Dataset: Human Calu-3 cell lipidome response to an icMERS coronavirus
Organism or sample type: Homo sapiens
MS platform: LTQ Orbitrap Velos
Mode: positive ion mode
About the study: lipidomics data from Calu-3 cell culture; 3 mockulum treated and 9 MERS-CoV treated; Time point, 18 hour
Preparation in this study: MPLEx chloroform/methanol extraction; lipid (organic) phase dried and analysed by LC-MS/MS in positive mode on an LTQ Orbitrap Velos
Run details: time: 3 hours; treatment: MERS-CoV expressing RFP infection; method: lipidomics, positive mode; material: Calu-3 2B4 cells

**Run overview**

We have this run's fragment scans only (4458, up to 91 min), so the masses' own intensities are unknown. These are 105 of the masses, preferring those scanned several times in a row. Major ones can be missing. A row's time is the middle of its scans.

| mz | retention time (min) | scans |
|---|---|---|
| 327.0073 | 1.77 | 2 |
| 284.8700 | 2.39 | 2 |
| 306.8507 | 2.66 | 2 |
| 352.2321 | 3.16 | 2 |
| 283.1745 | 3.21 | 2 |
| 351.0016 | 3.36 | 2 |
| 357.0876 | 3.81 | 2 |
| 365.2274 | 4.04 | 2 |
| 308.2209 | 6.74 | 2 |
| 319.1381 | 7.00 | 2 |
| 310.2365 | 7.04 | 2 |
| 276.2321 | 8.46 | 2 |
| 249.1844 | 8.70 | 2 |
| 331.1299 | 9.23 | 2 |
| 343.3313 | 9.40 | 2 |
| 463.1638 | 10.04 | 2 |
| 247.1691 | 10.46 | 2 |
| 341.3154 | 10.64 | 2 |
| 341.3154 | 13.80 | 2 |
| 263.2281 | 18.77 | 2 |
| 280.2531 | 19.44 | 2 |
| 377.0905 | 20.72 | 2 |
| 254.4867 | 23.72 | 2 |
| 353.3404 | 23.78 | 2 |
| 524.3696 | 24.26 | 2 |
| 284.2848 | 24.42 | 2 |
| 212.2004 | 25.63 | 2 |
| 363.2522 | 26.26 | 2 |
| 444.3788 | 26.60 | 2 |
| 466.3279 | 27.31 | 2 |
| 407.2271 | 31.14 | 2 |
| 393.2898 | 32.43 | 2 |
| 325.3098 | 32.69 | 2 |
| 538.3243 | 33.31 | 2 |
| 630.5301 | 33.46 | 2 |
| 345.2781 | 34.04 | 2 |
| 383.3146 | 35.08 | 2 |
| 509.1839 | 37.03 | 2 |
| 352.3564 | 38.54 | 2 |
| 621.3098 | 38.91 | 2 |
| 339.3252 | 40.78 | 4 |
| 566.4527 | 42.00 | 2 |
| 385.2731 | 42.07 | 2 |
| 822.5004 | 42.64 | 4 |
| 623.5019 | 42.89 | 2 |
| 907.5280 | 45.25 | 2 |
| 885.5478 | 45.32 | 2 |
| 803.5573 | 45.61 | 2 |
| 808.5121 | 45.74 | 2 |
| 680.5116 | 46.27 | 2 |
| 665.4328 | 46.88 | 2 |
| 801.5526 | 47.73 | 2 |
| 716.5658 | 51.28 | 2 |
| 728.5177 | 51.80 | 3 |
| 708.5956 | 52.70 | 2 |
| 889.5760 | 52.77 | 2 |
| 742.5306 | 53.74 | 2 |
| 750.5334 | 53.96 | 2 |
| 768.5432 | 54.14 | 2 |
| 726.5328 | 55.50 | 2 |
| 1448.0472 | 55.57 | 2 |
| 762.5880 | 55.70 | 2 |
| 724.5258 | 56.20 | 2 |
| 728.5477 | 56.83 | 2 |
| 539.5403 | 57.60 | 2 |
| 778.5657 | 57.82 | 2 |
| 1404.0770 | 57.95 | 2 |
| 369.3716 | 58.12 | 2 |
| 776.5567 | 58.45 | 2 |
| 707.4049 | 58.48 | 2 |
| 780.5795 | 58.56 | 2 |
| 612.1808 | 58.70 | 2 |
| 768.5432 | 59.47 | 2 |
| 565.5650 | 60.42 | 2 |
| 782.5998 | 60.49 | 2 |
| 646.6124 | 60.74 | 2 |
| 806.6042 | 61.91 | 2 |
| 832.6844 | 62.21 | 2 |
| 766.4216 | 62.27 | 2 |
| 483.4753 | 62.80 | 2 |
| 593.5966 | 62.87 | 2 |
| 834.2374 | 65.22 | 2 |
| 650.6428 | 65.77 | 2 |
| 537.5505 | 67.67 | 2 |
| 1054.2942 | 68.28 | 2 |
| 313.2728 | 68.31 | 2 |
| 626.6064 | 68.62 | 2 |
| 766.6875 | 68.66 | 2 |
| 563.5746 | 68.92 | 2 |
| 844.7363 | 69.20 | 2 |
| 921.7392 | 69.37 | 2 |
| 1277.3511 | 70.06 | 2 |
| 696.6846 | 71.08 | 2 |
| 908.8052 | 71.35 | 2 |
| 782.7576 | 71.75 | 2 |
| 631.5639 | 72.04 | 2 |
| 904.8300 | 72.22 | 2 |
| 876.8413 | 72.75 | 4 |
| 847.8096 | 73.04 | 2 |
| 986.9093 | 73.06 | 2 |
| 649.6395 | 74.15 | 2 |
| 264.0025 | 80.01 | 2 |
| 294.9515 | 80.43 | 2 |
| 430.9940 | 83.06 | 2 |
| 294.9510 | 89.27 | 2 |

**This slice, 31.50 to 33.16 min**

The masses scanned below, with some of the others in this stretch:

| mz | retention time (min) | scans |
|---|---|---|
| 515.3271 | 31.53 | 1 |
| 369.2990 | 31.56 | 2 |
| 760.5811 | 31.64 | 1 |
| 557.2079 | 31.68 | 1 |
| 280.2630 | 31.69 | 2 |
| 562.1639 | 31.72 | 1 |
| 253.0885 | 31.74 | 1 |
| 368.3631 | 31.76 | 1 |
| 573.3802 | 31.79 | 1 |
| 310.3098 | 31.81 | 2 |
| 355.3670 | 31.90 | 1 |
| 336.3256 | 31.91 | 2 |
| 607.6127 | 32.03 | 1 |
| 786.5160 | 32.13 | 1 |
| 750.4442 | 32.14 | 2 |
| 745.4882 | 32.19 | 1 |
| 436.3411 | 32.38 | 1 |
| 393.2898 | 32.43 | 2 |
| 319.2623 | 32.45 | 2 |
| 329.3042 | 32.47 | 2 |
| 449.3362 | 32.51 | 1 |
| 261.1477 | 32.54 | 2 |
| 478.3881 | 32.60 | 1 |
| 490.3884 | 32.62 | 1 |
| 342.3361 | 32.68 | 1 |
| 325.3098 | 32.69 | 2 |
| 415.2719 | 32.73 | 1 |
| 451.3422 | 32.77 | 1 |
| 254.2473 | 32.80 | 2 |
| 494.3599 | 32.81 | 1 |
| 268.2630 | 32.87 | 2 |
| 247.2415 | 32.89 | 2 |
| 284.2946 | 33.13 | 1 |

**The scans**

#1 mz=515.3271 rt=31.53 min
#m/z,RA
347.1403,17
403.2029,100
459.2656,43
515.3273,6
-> C31H48O4P+; most likely C31H47O4P as [M+H]+. No structure assigned. Confidence 0.85.
Peak formulas, by exact mass:
  347.1403: C19H24O4P+ loss of C12H24
  403.2029: C23H32O4P+ loss of C8H16
  459.2656: C27H40O4P+ loss of C4H8
  515.3273: C31H48O4P+ precursor

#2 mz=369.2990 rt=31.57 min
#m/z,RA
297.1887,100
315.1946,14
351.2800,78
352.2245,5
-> Best ion formula, uncertain: C22H41O4+. A better scan would help confirm this. Some main peaks are unassigned, so the spectrum may be mixed.

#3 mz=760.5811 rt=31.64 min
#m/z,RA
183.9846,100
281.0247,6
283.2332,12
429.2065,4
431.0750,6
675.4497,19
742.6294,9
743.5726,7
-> Best ion formula, uncertain: C42H83NO8P+. A better scan would help confirm this. Some main peaks are unassigned, so the spectrum may be mixed.

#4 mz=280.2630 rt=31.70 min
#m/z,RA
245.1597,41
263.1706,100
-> Ion formula C18H34NO+; adduct and structure open. A better scan would help confirm this. Some main peaks are unassigned, so the spectrum may be mixed.

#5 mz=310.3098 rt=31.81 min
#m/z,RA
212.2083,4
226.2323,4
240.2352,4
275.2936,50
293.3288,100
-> Best ion formula, uncertain: C20H40NO+. Some main peaks are unassigned, so the spectrum may be mixed.

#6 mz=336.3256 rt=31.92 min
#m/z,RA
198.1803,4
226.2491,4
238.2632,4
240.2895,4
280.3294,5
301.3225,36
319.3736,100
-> Ion formula C22H42NO+; adduct and structure open. A better scan would help confirm this. Some main peaks are unassigned, so the spectrum may be mixed.

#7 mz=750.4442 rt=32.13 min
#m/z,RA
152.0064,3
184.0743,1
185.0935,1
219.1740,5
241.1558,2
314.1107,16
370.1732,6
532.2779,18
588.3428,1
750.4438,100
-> C44H61N3NaO6+; most likely C44H61N3O6 as [M+Na]+. No structure assigned. Confidence 0.86.
Chance of each structure for C44H61N3O6 [M+Na]+:
  CC(C)(C)c1cc(Cn2c(=O)n(Cc3cc(C(C)(C)C)c(O)c(C(C)(C)C)c3)c(=O)n(Cc3cc(C(C)(C)C)c(O)c(C(C)(C)C)c3)c2=O)ccc1O: 0.24
  CCCCc1cc(O)ccc1Cn1c(=O)n(Cc2cc(CCCC)c(O)c(CCCC)c2)c(=O)n(Cc2cc(CCCC)c(O)c(CCCC)c2)c1=O: 0.03
  not listed: 0.73
Peak formulas, by exact mass:
  152.0064: C3H3N3NaO3+
  185.0935: C11H14NaO+
  219.1740: C15H23O+
  241.1558: C15H22NaO+
  314.1107: C14H17N3NaO4+
  370.1732: C18H25N3NaO4+
  750.4438: C44H61N3NaO6+ precursor

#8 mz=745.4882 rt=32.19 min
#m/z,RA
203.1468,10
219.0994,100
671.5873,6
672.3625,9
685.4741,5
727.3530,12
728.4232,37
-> Comes out with scan 7, and together they fit one molecule, C44H61N3O6, as [M+Na]+ there and [M+NH4]+ here. So this ion is probably C44H65N4O6+.
Peak formulas, by exact mass:
  219.0994: C11H13N3O2+•

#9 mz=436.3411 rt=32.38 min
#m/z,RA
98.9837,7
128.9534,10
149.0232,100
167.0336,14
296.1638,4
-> C26H46NO4+; most likely C26H42O4 as [M+NH4]+. No structure assigned. Confidence 0.81. Likely class: Benzene and substituted derivatives.
Chance of each structure for C26H42O4 [M+NH4]+:
  Dinonyl phthalate, CCCCCCCCCOC(=O)c1ccccc1C(=O)OCCCCCCCCC: 0.10
  dinonan-2-yl benzene-1,3-dicarboxylate, CCCCCCCC(C)OC(=O)c1cccc(C(=O)OC(C)CCCCCCC)c1: 0.03
  Di(2,6-dimethyl-4-heptyl) phthalate, CC(C)CC(CC(C)C)OC(=O)c1ccccc1C(=O)OC(CC(C)C)CC(C)C: 0.03
  not listed: 0.84
Peak formulas, by exact mass:
  149.0232: C8H5O3+
  167.0336: C8H7O4+

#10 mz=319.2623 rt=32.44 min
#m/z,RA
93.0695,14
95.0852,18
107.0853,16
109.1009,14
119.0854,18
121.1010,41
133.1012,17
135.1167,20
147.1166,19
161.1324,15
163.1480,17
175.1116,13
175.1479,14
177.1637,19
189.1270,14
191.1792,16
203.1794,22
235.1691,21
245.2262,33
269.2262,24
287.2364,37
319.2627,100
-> Lipid FA 20:4 methyl ester (C21H34O2, [M+H]+), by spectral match. Belongs to fatty acid ester.
Peak formulas, by exact mass:
  93.0695: C7H9+
  95.0852: C7H11+
  107.0853: C8H11+
  109.1009: C8H13+
  119.0854: C9H11+
  121.1010: C9H13+ loss of C12H22O2
  133.1012: C10H13+ loss of C11H22O2
  135.1167: C10H15+ loss of C11H20O2
  147.1166: C11H15+ loss of C10H20O2
  161.1324: C12H17+ loss of C9H18O2
  163.1480: C12H19+ loss of C9H16O2
  175.1116: C12H15O+ loss of C9H20O
  175.1479: C13H19+ loss of C8H16O2
  177.1637: C13H21+ loss of C8H14O2
  189.1270: C13H17O+ loss of C8H18O
  191.1792: C14H23+ loss of C7H12O2
  203.1794: C15H23+ loss of C6H12O2
  235.1691: C15H23O2+ loss of C6H12
  245.2262: C18H29+ loss of C3H6O2
  269.2262: C20H29+
  287.2364: C20H31O+ loss of CH4O
  319.2627: C21H35O2+ precursor

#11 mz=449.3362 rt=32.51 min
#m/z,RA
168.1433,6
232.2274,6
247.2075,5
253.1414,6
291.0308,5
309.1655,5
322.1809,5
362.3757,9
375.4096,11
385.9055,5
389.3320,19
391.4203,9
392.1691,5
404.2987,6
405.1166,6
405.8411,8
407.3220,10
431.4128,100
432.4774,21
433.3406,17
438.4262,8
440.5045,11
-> Best ion formula, uncertain: C26H45N2O4+. A better scan would help confirm this.

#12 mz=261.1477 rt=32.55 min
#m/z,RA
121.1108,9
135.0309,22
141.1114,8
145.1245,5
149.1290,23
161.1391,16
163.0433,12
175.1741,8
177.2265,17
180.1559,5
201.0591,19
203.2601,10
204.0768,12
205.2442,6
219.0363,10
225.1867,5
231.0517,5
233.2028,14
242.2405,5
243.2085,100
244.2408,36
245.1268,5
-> Ion formula C16H21O3+; adduct and structure open. A better scan would help confirm this. Some main peaks are unassigned, so the spectrum may be mixed.

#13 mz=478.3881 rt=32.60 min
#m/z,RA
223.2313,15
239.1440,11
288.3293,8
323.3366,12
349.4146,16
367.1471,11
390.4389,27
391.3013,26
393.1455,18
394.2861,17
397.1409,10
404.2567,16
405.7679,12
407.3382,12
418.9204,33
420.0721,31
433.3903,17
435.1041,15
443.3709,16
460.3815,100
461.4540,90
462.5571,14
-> Best ion formula, uncertain: C29H52NO4+.

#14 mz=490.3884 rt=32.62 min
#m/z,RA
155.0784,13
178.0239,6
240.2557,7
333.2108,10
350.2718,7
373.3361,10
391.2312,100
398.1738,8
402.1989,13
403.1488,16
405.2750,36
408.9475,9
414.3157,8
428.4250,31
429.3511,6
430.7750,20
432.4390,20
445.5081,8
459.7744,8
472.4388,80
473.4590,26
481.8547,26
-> Best ion formula, uncertain: C30H52NO4+. Some main peaks are unassigned, so the spectrum may be mixed.

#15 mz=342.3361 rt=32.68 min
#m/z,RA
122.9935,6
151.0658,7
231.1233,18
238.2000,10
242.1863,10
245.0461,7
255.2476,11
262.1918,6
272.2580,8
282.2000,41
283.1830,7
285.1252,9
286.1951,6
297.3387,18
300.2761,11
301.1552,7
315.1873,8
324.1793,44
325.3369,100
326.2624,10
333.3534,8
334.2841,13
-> Best ion formula, uncertain: C21H44NO2+.

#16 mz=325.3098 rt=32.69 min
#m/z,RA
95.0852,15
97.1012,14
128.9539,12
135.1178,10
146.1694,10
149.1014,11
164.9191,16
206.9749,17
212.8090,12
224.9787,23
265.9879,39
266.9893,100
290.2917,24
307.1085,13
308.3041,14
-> Ion formula C21H41O2+; adduct and structure open. A better scan would help confirm this.

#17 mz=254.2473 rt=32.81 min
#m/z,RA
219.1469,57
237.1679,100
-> Ion formula C16H32NO+; adduct and structure open. A better scan would help confirm this. Some main peaks are unassigned, so the spectrum may be mixed.

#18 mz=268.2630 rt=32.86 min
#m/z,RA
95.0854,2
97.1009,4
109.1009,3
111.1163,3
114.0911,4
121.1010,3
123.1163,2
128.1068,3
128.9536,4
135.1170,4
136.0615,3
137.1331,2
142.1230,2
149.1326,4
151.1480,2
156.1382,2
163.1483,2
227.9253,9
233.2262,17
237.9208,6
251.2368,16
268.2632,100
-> Tentatively the lipid FA 17:1 amide (C17H33NO, [M+H]+). Confidence 0.58.
Peak formulas, by exact mass:
  95.0854: C7H11+ loss of C10H23NO
  97.1009: C7H13+ loss of C10H21NO
  109.1009: C8H13+ loss of C9H21NO
  111.1163: C8H15+ loss of C9H19NO
  114.0911: C6H12NO+ loss of C11H22
  121.1010: C9H13+
  123.1163: C9H15+ loss of C8H19NO
  128.1068: C7H14NO+ loss of C10H20
  135.1170: C10H15+
  137.1331: C10H17+ loss of C7H17NO
  142.1230: C8H16NO+ loss of C9H18
  151.1480: C11H19+ loss of C6H15NO
  156.1382: C9H18NO+ loss of C8H16
  233.2262: C17H29+ loss of H2O + NH3
  251.2368: C17H31O+ loss of NH3
  268.2632: C17H34NO+ precursor

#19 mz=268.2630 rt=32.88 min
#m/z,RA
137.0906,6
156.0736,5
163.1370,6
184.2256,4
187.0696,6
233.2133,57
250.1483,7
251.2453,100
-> Ion formula C17H34NO+; adduct and structure open. A better scan would help confirm this. Some main peaks are unassigned, so the spectrum may be mixed.

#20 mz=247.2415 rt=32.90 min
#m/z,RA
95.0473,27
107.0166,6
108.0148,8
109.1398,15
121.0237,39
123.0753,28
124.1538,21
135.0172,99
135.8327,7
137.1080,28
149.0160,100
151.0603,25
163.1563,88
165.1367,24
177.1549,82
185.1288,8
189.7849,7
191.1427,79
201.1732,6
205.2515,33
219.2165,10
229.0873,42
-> Ion formula C18H31+; adduct and structure open. A better scan would help confirm this. Some main peaks are unassigned, so the spectrum may be mixed.

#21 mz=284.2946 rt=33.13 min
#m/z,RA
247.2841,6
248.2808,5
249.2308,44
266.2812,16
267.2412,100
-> Best ion formula, uncertain: C18H38NO+. A better scan would help confirm this.

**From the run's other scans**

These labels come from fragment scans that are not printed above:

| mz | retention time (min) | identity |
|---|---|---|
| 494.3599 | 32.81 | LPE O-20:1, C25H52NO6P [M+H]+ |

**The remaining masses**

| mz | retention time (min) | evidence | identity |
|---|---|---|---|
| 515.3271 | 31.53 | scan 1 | probably C31H47O4P [M+H]+ |
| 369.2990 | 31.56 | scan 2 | tentatively C22H41O4+ (the spectrum may be mixed) |
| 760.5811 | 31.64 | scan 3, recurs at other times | tentatively C42H83NO8P+ (the spectrum may be mixed) (perhaps background, or a peak's tail) |
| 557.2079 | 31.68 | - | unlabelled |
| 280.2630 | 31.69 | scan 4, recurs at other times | probably C18H34NO+ (the spectrum may be mixed) (perhaps background, or a peak's tail) |
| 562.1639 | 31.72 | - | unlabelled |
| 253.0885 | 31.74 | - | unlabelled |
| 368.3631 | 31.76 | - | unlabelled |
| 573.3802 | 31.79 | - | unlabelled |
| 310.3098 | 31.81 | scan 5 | tentatively C20H40NO+ (the spectrum may be mixed) |
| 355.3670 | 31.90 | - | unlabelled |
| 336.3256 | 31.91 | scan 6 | probably C22H42NO+ (the spectrum may be mixed) |
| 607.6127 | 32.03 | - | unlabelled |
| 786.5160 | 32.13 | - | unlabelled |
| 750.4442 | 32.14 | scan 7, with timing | probably [M+Na]+ of the molecule that gives 745.4882 (C44H61N3O6) |
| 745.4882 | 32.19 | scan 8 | probably C44H61N3O6 [M+NH4]+ |
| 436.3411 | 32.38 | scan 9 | probably C26H42O4 [M+NH4]+ |
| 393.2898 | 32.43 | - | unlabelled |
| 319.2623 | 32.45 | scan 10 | putatively FA 20:4 methyl ester, C21H34O2 [M+H]+ |
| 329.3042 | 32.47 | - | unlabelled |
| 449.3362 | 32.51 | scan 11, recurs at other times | tentatively C26H45N2O4+ (perhaps background, or a peak's tail) |
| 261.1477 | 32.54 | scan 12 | probably C16H21O3+ (the spectrum may be mixed) |
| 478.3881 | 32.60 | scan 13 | tentatively C29H52NO4+ |
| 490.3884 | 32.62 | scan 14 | tentatively C30H52NO4+ (the spectrum may be mixed) |
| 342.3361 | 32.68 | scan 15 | tentatively C21H44NO2+ |
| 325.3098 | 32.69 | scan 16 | probably C21H41O2+ |
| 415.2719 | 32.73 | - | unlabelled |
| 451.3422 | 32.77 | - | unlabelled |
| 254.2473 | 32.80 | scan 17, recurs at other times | probably C16H32NO+ (the spectrum may be mixed) (perhaps background, or a peak's tail) |
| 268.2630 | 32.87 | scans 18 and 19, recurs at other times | tentatively FA 17:1 amide, C17H33NO [M+H]+ (perhaps background, or a peak's tail) |
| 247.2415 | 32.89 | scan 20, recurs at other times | probably C18H31+ (the spectrum may be mixed) (perhaps background, or a peak's tail) |
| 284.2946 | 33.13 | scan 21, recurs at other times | tentatively C18H38NO+ (perhaps background, or a peak's tail) |

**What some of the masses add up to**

- At 32.19 min, 2 masses probably come from one molecule, C44H61N3O6: 745.4882 [M+NH4]+ and 750.4442 [M+Na]+.